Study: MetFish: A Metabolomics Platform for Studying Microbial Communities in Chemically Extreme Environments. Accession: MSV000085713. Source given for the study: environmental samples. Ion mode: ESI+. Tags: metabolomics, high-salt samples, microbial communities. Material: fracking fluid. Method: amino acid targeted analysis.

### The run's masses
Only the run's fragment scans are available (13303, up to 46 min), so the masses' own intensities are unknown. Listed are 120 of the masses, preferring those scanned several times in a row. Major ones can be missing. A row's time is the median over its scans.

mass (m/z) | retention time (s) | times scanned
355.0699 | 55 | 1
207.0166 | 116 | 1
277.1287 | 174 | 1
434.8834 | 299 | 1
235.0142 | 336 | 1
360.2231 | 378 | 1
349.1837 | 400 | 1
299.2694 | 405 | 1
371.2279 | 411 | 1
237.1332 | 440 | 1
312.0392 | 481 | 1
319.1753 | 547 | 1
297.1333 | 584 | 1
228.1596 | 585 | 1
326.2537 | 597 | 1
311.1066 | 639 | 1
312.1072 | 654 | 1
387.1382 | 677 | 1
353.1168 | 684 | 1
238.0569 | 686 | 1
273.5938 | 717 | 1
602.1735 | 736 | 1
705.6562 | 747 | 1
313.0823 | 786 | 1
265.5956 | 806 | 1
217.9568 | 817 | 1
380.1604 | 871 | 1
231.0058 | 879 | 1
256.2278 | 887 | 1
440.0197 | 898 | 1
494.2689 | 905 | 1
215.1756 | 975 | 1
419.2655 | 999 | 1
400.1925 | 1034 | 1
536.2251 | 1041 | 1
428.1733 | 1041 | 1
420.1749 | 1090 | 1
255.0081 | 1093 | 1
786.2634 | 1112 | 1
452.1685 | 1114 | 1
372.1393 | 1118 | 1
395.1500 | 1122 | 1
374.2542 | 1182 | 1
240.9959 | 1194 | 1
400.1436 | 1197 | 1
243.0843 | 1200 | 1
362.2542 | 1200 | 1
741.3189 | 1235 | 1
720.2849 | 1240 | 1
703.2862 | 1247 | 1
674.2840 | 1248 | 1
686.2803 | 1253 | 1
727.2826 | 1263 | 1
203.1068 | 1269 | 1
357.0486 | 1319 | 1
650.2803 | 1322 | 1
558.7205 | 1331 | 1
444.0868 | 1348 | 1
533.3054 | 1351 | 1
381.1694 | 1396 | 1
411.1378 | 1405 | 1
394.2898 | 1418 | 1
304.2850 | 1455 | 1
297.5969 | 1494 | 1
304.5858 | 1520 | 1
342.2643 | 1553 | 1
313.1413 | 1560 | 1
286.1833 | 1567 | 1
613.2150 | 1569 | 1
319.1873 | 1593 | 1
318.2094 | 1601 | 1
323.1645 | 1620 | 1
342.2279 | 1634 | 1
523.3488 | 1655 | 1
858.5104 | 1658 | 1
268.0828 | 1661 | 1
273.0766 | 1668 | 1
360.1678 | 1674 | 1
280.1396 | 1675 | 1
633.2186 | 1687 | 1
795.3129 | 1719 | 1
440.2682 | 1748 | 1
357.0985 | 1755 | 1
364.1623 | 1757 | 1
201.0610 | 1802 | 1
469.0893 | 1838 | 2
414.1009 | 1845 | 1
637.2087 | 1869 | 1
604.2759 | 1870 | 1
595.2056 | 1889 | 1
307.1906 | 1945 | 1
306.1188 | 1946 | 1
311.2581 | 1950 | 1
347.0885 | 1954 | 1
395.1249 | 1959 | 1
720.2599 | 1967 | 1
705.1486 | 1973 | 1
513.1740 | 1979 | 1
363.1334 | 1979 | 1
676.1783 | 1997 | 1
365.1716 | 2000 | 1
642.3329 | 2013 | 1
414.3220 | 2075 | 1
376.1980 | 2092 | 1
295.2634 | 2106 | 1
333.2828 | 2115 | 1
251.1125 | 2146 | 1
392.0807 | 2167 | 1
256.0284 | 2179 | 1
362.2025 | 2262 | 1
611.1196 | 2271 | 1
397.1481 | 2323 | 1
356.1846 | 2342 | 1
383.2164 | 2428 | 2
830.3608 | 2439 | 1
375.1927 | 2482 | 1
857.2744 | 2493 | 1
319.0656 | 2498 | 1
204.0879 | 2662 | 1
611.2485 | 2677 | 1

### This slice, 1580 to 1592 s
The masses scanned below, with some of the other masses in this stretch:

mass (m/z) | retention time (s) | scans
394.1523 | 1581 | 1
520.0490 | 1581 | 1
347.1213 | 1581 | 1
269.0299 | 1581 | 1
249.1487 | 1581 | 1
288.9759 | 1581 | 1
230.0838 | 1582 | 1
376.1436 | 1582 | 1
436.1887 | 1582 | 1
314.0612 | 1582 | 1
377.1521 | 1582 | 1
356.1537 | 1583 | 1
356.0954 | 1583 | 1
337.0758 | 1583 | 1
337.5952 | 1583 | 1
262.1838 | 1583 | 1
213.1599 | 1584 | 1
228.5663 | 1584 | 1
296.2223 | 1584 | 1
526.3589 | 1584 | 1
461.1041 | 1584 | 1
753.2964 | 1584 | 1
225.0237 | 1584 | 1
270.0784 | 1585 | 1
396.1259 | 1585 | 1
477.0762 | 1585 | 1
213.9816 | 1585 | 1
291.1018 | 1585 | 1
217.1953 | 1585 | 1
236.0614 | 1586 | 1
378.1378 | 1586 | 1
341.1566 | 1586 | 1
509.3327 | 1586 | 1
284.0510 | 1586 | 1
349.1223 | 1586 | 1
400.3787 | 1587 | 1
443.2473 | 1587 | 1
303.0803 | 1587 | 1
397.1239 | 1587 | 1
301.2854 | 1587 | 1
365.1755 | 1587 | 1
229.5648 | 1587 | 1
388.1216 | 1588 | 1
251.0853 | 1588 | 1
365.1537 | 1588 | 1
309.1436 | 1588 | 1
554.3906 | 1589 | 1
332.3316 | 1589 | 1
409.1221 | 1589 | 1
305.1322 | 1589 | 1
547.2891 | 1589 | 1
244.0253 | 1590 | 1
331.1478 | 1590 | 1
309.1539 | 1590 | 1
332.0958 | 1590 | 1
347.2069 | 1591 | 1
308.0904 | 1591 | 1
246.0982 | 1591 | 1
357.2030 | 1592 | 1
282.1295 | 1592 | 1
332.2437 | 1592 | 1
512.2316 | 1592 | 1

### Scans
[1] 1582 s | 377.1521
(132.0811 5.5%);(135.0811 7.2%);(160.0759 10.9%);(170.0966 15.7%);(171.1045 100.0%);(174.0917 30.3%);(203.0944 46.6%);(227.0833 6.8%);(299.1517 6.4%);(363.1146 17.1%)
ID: Tentative composition C21H26ClO4+. This ion alone may not settle the call. Much of the strong signal is not assigned to this ion.

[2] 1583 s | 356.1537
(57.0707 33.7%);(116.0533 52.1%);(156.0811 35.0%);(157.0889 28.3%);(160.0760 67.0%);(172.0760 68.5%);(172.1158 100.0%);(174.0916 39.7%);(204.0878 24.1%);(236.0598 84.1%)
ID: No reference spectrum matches. Candidate ion formulas, none certain: C17H26NO5S+ 0.57. If right, neutral C17H25NO5S, [M+H]+. Assuming C17H26NO5S+: peaks explained: 236.0598 C8H14NO5S+, 204.0878 C8H14NO5+, 172.1158 C9H18NS+, 172.0760 C11H10NO+, 160.0760 C10H10NO+, 156.0811 C11H10N+, 116.0533 C5H10NS+, 57.0707 C4H9+.

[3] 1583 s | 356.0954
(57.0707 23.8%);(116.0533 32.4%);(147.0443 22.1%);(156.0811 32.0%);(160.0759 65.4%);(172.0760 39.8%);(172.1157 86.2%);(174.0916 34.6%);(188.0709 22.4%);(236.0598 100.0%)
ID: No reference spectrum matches. No formula scored well. Small ions: 156.0811 C11H10N+, 57.0707 C4H9+.

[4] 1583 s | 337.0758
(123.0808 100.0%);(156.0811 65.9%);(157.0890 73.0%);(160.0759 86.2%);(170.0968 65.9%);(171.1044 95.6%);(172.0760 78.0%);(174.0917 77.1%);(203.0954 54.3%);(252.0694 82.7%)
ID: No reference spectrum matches. No formula scored well. Small ions: 156.0811 C11H10N+, 123.0808 C8H11O+.

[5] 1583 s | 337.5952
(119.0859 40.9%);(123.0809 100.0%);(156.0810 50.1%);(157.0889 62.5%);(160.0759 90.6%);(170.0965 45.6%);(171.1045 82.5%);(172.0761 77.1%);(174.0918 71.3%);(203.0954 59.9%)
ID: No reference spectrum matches. No formula scored well. Small ions: 123.0809 C8H11O+, 119.0859 C9H11+.

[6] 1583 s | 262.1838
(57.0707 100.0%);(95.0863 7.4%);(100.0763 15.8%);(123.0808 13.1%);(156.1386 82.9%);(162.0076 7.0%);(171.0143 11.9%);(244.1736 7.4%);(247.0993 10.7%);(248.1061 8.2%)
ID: Tentative composition C13H28NO2S+.
Annotated peaks:
- 57.0707 C4H9+
- 95.0863 C7H11+
- 100.0763 C5H10NO+
- 123.0808 C8H11O+
- 156.1386 C9H18NO+
- 244.1736 C13H26NOS+ loss of H2O

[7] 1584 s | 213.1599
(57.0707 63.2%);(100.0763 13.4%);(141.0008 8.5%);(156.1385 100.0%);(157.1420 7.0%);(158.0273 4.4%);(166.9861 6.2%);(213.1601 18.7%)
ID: Composition C11H21N2O2+; not identified further.
Annotated peaks:
- 57.0707 C4H9+
- 100.0763 C5H10NO+
- 156.1385 C9H18NO+ loss of C2H3NO
- 213.1601 precursor

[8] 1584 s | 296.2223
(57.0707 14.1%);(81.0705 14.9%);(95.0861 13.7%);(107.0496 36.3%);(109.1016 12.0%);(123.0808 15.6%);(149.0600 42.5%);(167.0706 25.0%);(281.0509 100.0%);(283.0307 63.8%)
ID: Tentative composition C17H30NO3+.
Annotated peaks:
- 57.0707 C4H9+
- 81.0705 C6H9+
- 95.0861 C7H11+
- 107.0496 C7H7O+
- 109.1016 C8H13+
- 123.0808 C8H11O+
- 149.0600 C9H9O2+
- 167.0706 C9H11O3+

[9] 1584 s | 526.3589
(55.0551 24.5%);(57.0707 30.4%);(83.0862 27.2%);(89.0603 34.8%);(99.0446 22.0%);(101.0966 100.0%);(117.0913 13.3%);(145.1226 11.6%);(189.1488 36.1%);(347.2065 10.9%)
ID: Tentatively bis[2-[2-(2-butoxyethoxy)ethoxy]ethyl] pentanedioate, CCCCOCCOCCOCCOC(=O)CCCC(=O)OCCOCCOCCOCCCC or a related isomer (C25H48O10, [M+NH4]+).
Structure candidates for C25H48O10 [M+NH4]+, most likely first:
- bis[2-[2-(2-butoxyethoxy)ethoxy]ethyl] pentanedioate, CCCCOCCOCCOCCOC(=O)CCCC(=O)OCCOCCOCCOCCCC (18%)
- CCCCOCCOCCOCCOC(=O)CCC(CCOCCOCCOCCCC)C(=O)O (3%)
- other (79%)
Annotated peaks:
- 55.0551 C4H7+
- 57.0707 C4H9+
- 83.0862 C6H11+
- 89.0603 C4H9O2+
- 99.0446 C5H7O2+
- 101.0966 C6H13O+
- 117.0913 C6H13O2+
- 145.1226 C8H17O2+
- 189.1488 C10H21O3+

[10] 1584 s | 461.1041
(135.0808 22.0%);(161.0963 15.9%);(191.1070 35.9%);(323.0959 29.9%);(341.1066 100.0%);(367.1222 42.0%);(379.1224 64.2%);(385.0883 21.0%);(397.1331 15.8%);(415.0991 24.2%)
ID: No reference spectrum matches. No formula scored well. Precursor loses CH2O2 to 415.0991.

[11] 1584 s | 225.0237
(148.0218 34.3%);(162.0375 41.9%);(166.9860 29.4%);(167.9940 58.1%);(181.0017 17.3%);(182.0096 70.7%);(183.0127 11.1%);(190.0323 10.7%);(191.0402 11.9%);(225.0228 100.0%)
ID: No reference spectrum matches. No formula scored well.

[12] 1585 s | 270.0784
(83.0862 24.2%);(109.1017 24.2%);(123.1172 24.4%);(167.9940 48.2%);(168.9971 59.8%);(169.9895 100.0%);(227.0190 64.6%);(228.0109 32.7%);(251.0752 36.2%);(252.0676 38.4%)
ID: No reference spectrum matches. No formula scored well. Precursor loses H2O to 252.0676. Small ions: 123.1172 C9H15+, 109.1017 C8H13+, 83.0862 C6H11+.

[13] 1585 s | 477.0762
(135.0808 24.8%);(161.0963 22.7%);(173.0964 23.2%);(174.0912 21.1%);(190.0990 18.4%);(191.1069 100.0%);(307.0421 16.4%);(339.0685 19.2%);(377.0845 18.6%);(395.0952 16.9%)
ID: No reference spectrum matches. No formula scored well.

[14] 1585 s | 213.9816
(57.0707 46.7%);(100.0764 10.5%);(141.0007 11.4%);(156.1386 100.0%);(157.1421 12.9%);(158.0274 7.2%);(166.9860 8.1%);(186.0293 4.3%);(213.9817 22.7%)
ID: Tentative composition C8H8NS3+. This spectrum alone may not be enough to confirm it. Much of the strong signal is not assigned to this ion.

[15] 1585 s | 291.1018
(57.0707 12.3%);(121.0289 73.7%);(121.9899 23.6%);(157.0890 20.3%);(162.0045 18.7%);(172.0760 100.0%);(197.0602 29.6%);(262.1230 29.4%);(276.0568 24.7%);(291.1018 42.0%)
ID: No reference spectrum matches. No formula scored well. Small ions: 57.0707 C4H9+.

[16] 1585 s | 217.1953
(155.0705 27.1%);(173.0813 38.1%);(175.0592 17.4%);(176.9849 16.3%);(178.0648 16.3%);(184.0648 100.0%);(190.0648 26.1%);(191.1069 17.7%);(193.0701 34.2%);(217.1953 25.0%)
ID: Tentative composition C16H25+. This spectrum alone may not be enough to confirm it. Much of the strong signal is not assigned to this ion.

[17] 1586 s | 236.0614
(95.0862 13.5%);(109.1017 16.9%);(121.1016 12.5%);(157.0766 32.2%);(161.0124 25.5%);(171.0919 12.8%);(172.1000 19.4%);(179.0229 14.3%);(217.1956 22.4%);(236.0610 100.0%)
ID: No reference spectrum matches. No formula scored well. Small ions: 157.0766 C10H9N2+.

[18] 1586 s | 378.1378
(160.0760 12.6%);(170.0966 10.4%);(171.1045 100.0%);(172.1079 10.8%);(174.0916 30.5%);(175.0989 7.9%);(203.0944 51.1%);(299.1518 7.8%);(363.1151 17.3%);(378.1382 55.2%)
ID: Tentative composition C19H24NO5S+.
Annotated peaks:
- 160.0760 C10H10NO+
- 203.0944 C12H13NO2+•
- 363.1151 C18H21NO5S+•
- 378.1382 precursor

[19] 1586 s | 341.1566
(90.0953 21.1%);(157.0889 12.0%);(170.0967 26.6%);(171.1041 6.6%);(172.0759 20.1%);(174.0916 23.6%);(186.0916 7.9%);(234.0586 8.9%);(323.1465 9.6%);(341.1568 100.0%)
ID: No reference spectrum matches. No formula scored well. Precursor loses H2O to 323.1465.

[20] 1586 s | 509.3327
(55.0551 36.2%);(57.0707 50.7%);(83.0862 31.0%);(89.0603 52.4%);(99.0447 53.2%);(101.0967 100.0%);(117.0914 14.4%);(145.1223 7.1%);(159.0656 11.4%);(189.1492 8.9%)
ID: Appears at about the same time as scan 9, and together they fit one molecule, C25H48O10, as [M+NH4]+ there and [M+H]+ here. Tentatively bis[2-[2-(2-butoxyethoxy)ethoxy]ethyl] pentanedioate, CCCCOCCOCCOCCOC(=O)CCCC(=O)OCCOCCOCCOCCCC or a related isomer (C25H48O10, [M+H]+). Class: Carboxylic acids and derivatives.
Structure candidates for C25H48O10 [M+H]+, most likely first:
- bis[2-[2-(2-butoxyethoxy)ethoxy]ethyl] pentanedioate, CCCCOCCOCCOCCOC(=O)CCCC(=O)OCCOCCOCCOCCCC (31%)
- CCCCOCCOCCOCCOC(=O)CC(C)C(=O)OCCOCCOCCOCCCC (in silico) (3%)
- other (66%)
Annotated peaks:
- 55.0551 C4H7+
- 57.0707 C4H9+
- 83.0862 C6H11+
- 89.0603 C4H9O2+
- 99.0447 C5H7O2+
- 101.0967 C6H13O+
- 117.0914 C6H13O2+
- 145.1223 C8H17O2+
- 159.0656 C7H11O4+
- 189.1492 C10H21O3+

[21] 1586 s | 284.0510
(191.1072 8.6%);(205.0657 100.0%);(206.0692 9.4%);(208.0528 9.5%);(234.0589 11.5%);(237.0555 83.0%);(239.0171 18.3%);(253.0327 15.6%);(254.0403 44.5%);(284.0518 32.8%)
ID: Likely metal adduct ion.

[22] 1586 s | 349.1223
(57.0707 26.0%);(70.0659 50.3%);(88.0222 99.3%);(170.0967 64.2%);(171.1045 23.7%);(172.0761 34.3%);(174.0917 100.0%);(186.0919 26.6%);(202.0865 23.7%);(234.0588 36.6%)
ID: [M+H]+ of C17H20N2O4S; best candidate, uncertain: CN(C)c1cccc2c(S(=O)(=O)N3CCCC3C(=O)O)cccc12.
Structure candidates for C17H20N2O4S [M+H]+, most likely first:
- CN(C)c1cccc2c(S(=O)(=O)N3CCCC3C(=O)O)cccc12 (55%)
- other (45%)
Annotated peaks:
- 57.0707 C4H9+
- 70.0659 C4H8N+
- 88.0222 C3H6NS+
- 172.0761 C11H10NO+
- 186.0919 C12H12NO+
- 202.0865 C12H12NO2+
- 234.0588 C12H12NO2S+

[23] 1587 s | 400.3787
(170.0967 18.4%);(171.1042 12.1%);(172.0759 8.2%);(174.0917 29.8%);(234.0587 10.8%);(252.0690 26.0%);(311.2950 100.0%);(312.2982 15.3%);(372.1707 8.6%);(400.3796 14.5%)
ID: Tentative composition C24H50NO3+.

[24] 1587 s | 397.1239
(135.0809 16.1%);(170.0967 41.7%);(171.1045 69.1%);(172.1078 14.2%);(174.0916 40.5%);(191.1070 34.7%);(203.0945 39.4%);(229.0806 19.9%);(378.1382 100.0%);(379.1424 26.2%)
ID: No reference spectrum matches. No formula scored well. Small ions: 135.0809 C9H11O+.

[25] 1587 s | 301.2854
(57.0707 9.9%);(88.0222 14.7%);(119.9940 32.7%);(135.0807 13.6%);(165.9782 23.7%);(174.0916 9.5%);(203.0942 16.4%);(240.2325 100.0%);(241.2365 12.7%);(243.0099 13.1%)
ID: C17H37N2O2+; most likely C17H36N2O2 as [M+H]+. No structure assigned.
Structure candidates, most likely first:
- lauramidopropyl dimethylamine oxide, CCCCCCCCCCCC(=O)NCCC[N+](C)(C)[O-] as [M+H]+ (38%)
- 3-(dodecanoylamino)propyl-hydroxy-dimethylazanium, CCCCCCCCCCCC(=O)NCCC[N+](C)(C)O as [M]+ (4%)
- other (58%)
Annotated peaks:
- 57.0707 C4H9+
- 135.0807 C9H11O+
- 240.2325 C15H30NO+ loss of C2H7NO

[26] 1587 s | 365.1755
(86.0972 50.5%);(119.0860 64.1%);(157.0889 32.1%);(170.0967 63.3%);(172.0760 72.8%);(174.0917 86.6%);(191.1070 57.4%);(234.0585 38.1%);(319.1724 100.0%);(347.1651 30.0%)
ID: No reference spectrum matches. No formula scored well. Precursor loses H2O to 347.1651. Small ions: 119.0860 C9H11+, 86.0972 C5H12N+. Often a marker: 86.0972 (leucine or isoleucine immonium); isomers are possible.

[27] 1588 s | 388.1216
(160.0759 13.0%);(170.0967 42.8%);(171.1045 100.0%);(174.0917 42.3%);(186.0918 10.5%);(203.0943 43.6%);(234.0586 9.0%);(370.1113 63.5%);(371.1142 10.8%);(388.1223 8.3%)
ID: Tentative composition C20H22NO5S+. This ion alone may not settle the call.
Annotated peaks:
- 160.0759 C10H10NO+
- 186.0918 C12H12NO+
- 203.0943 C12H13NO2+•
- 234.0586 C12H12NO2S+
- 370.1113 C20H20NO4S+ loss of H2O
- 388.1223 precursor

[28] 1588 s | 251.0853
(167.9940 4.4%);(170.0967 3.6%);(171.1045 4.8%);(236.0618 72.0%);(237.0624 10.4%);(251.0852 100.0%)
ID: [M+H]+ of C12H14N2O2S: Dansylamide, CN(C)c1cccc2c(S(N)(=O)=O)cccc12, or an isomer much like it.
Structure candidates for C12H14N2O2S [M+H]+, most likely first:
- Dansylamide, CN(C)c1cccc2c(S(N)(=O)=O)cccc12 (48%)
- other (52%)
Annotated peaks:
- 236.0618 C11H12N2O2S+•
- 251.0852 precursor

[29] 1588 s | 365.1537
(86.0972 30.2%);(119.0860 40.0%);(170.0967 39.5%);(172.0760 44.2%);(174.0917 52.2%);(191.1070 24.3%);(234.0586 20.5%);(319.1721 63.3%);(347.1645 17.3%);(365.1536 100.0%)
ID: Tentative composition C18H25N2O4S+.
Structure candidates for C18H24N2O4S [M+H]+, most likely first:
- CC(C)CC(NS(=O)(=O)c1cccc2c(N(C)C)cccc12)C(=O)O (20%)
- CCC(C)C(NS(=O)(=O)c1cccc2c(N(C)C)cccc12)C(=O)O (15%)
- CCCCC(NS(=O)(=O)c1cccc2c(N(C)C)cccc12)C(=O)O (15%)
- other (50%)
Annotated peaks:
- 86.0972 C5H12N+
- 119.0860 C9H11+
- 172.0760 C11H10NO+
- 191.1070 C12H15O2+
- 234.0586 C12H12NO2S+
- 365.1536 precursor

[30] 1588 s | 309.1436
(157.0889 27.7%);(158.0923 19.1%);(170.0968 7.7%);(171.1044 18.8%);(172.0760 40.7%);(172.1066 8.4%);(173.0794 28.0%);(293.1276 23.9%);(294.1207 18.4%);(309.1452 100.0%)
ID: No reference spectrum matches. No formula scored well.

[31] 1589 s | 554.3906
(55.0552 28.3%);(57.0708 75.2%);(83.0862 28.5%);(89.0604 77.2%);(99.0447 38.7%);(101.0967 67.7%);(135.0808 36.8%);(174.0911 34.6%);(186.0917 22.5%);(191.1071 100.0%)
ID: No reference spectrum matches. No formula scored well. Small ions: 101.0967 C6H13O+, 99.0447 C5H7O2+, 89.0604 C4H9O2+, 83.0862 C6H11+, 57.0708 C4H9+, 55.0552 C4H7+. Often a marker: 89.0604 (polyethylene glycol unit); isomers are possible.

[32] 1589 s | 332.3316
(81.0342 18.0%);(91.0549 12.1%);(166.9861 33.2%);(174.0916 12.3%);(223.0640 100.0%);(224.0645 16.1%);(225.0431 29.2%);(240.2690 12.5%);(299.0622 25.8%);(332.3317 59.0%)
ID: Tentative composition C23H42N+. This spectrum alone may not be enough to confirm it. Much of the strong signal is not assigned to this ion.

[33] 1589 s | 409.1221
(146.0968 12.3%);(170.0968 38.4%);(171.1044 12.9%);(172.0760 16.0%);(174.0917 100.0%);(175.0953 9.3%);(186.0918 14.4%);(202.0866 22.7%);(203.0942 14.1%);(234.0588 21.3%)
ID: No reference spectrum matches. No formula scored well. Small ions: 146.0968 C10H12N+.

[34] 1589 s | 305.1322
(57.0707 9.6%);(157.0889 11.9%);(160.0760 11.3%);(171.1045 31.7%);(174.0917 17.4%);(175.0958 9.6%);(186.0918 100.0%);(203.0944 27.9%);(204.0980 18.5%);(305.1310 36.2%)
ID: C16H21N2O2S+; most likely C16H20N2O2S as [M+H]+. No structure assigned.
Annotated peaks:
- 57.0707 C4H9+
- 157.0889 C11H11N+•
- 160.0760 C10H10NO+
- 186.0918 C12H12NO+
- 203.0944 C12H13NO2+•
- 204.0980 C13H16S+•
- 305.1310 precursor

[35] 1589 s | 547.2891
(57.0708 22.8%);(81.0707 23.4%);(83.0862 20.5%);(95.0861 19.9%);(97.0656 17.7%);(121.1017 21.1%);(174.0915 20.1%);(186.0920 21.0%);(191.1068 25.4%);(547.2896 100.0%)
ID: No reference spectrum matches. No formula scored well. Small ions: 121.1017 C9H13+, 97.0656 C6H9O+, 95.0861 C7H11+, 83.0862 C6H11+, 81.0707 C6H9+, 57.0708 C4H9+.

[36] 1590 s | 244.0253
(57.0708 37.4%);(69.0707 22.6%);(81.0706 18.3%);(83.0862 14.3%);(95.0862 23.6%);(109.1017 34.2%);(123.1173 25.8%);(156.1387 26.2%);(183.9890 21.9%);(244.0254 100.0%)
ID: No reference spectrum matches. No formula scored well.

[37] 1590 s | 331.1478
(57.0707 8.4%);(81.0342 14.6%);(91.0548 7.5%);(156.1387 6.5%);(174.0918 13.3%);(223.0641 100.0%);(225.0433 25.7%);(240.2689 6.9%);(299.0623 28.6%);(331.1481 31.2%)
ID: Tentative composition C18H23N2O2S+. This ion alone may not settle the call.

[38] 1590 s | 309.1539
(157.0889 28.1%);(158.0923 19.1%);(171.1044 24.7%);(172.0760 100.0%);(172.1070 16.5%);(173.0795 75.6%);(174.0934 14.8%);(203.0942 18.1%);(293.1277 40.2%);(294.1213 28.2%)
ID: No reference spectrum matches. No formula scored well.

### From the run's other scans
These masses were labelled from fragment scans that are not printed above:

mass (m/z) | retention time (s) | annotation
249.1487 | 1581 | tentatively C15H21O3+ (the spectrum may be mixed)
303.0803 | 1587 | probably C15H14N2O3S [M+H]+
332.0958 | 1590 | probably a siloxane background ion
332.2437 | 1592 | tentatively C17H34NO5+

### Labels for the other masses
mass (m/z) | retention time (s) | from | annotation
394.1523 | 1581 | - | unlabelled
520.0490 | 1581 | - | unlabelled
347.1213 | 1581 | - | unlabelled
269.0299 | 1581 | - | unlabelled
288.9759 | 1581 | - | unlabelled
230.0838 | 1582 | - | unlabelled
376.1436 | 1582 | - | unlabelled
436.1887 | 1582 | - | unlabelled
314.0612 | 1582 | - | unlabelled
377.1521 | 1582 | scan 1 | tentatively C21H26ClO4+ (the spectrum may be mixed)
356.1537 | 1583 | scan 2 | unlabelled
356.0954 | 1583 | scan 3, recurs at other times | unlabelled (perhaps background, or a peak's tail)
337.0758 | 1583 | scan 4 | unlabelled
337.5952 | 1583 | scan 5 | unlabelled
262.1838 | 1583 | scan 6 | tentatively C13H28NO2S+
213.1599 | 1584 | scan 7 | C11H21N2O2+
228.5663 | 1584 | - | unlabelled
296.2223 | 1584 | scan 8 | tentatively C17H30NO3+
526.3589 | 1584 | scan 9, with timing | probably [M+NH4]+ of the molecule that gives 509.3327 (C25H48O10), usually a lab contaminant
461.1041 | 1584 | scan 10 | unlabelled
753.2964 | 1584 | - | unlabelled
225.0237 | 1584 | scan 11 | unlabelled
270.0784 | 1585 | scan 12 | unlabelled
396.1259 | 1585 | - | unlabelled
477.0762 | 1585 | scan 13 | unlabelled
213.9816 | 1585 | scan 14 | tentatively C8H8NS3+ (the spectrum may be mixed)
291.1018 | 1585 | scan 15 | unlabelled
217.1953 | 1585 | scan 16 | tentatively C16H25+ (the spectrum may be mixed)
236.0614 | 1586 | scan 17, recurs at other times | unlabelled (perhaps background, or a peak's tail)
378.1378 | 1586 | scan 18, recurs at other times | tentatively C19H24NO5S+ (perhaps background, or a peak's tail)
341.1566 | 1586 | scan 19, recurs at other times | unlabelled (perhaps background, or a peak's tail)
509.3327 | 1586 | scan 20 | tentatively bis[2-[2-(2-butoxyethoxy)ethoxy]ethyl] pentanedioate or an isomer, C25H48O10 [M+H]+, usually a lab contaminant
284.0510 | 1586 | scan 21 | probably a metal adduct ion
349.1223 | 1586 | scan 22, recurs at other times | tentatively CN(C)c1cccc2c(S(=O)(=O)N3CCCC3C(=O)O)cccc12, C17H20N2O4S [M+H]+ (perhaps background, or a peak's tail)
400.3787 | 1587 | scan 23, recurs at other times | tentatively C24H50NO3+ (perhaps background, or a peak's tail)
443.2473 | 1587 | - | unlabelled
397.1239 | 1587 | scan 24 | unlabelled
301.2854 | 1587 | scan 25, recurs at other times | probably C17H36N2O2 [M+H]+ (perhaps background, or a peak's tail)
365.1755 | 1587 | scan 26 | unlabelled
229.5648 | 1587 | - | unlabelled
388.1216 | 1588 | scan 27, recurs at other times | tentatively C20H22NO5S+ (perhaps background, or a peak's tail)
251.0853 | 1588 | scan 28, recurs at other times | Dansylamide or an isomer, C12H14N2O2S [M+H]+ (perhaps background, or a peak's tail)
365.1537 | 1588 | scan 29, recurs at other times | tentatively C18H25N2O4S+ (perhaps background, or a peak's tail)
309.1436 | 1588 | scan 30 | unlabelled
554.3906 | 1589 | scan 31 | unlabelled
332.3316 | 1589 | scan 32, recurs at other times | tentatively C23H42N+ (the spectrum may be mixed) (perhaps background, or a peak's tail)
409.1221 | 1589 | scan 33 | unlabelled
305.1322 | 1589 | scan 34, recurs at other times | probably C16H20N2O2S [M+H]+ (perhaps background, or a peak's tail)
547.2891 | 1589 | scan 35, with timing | probably [M+K]+ of the molecule that gives 509.3327 (C25H48O10), usually a lab contaminant
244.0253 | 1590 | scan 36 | unlabelled
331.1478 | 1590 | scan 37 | tentatively C18H23N2O2S+
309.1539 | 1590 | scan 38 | unlabelled
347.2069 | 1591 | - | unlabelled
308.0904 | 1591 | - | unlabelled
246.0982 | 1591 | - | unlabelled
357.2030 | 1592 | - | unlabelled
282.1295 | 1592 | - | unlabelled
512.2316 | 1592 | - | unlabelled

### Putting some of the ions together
- At 1586 s, 3 masses probably come from one molecule, tentatively bis[2-[2-(2-butoxyethoxy)ethoxy]ethyl] pentanedioate or an isomer (C25H48O10), usually a lab contaminant: 509.3327 [M+H]+, 526.3589 [M+NH4]+ and 547.2891 [M+K]+.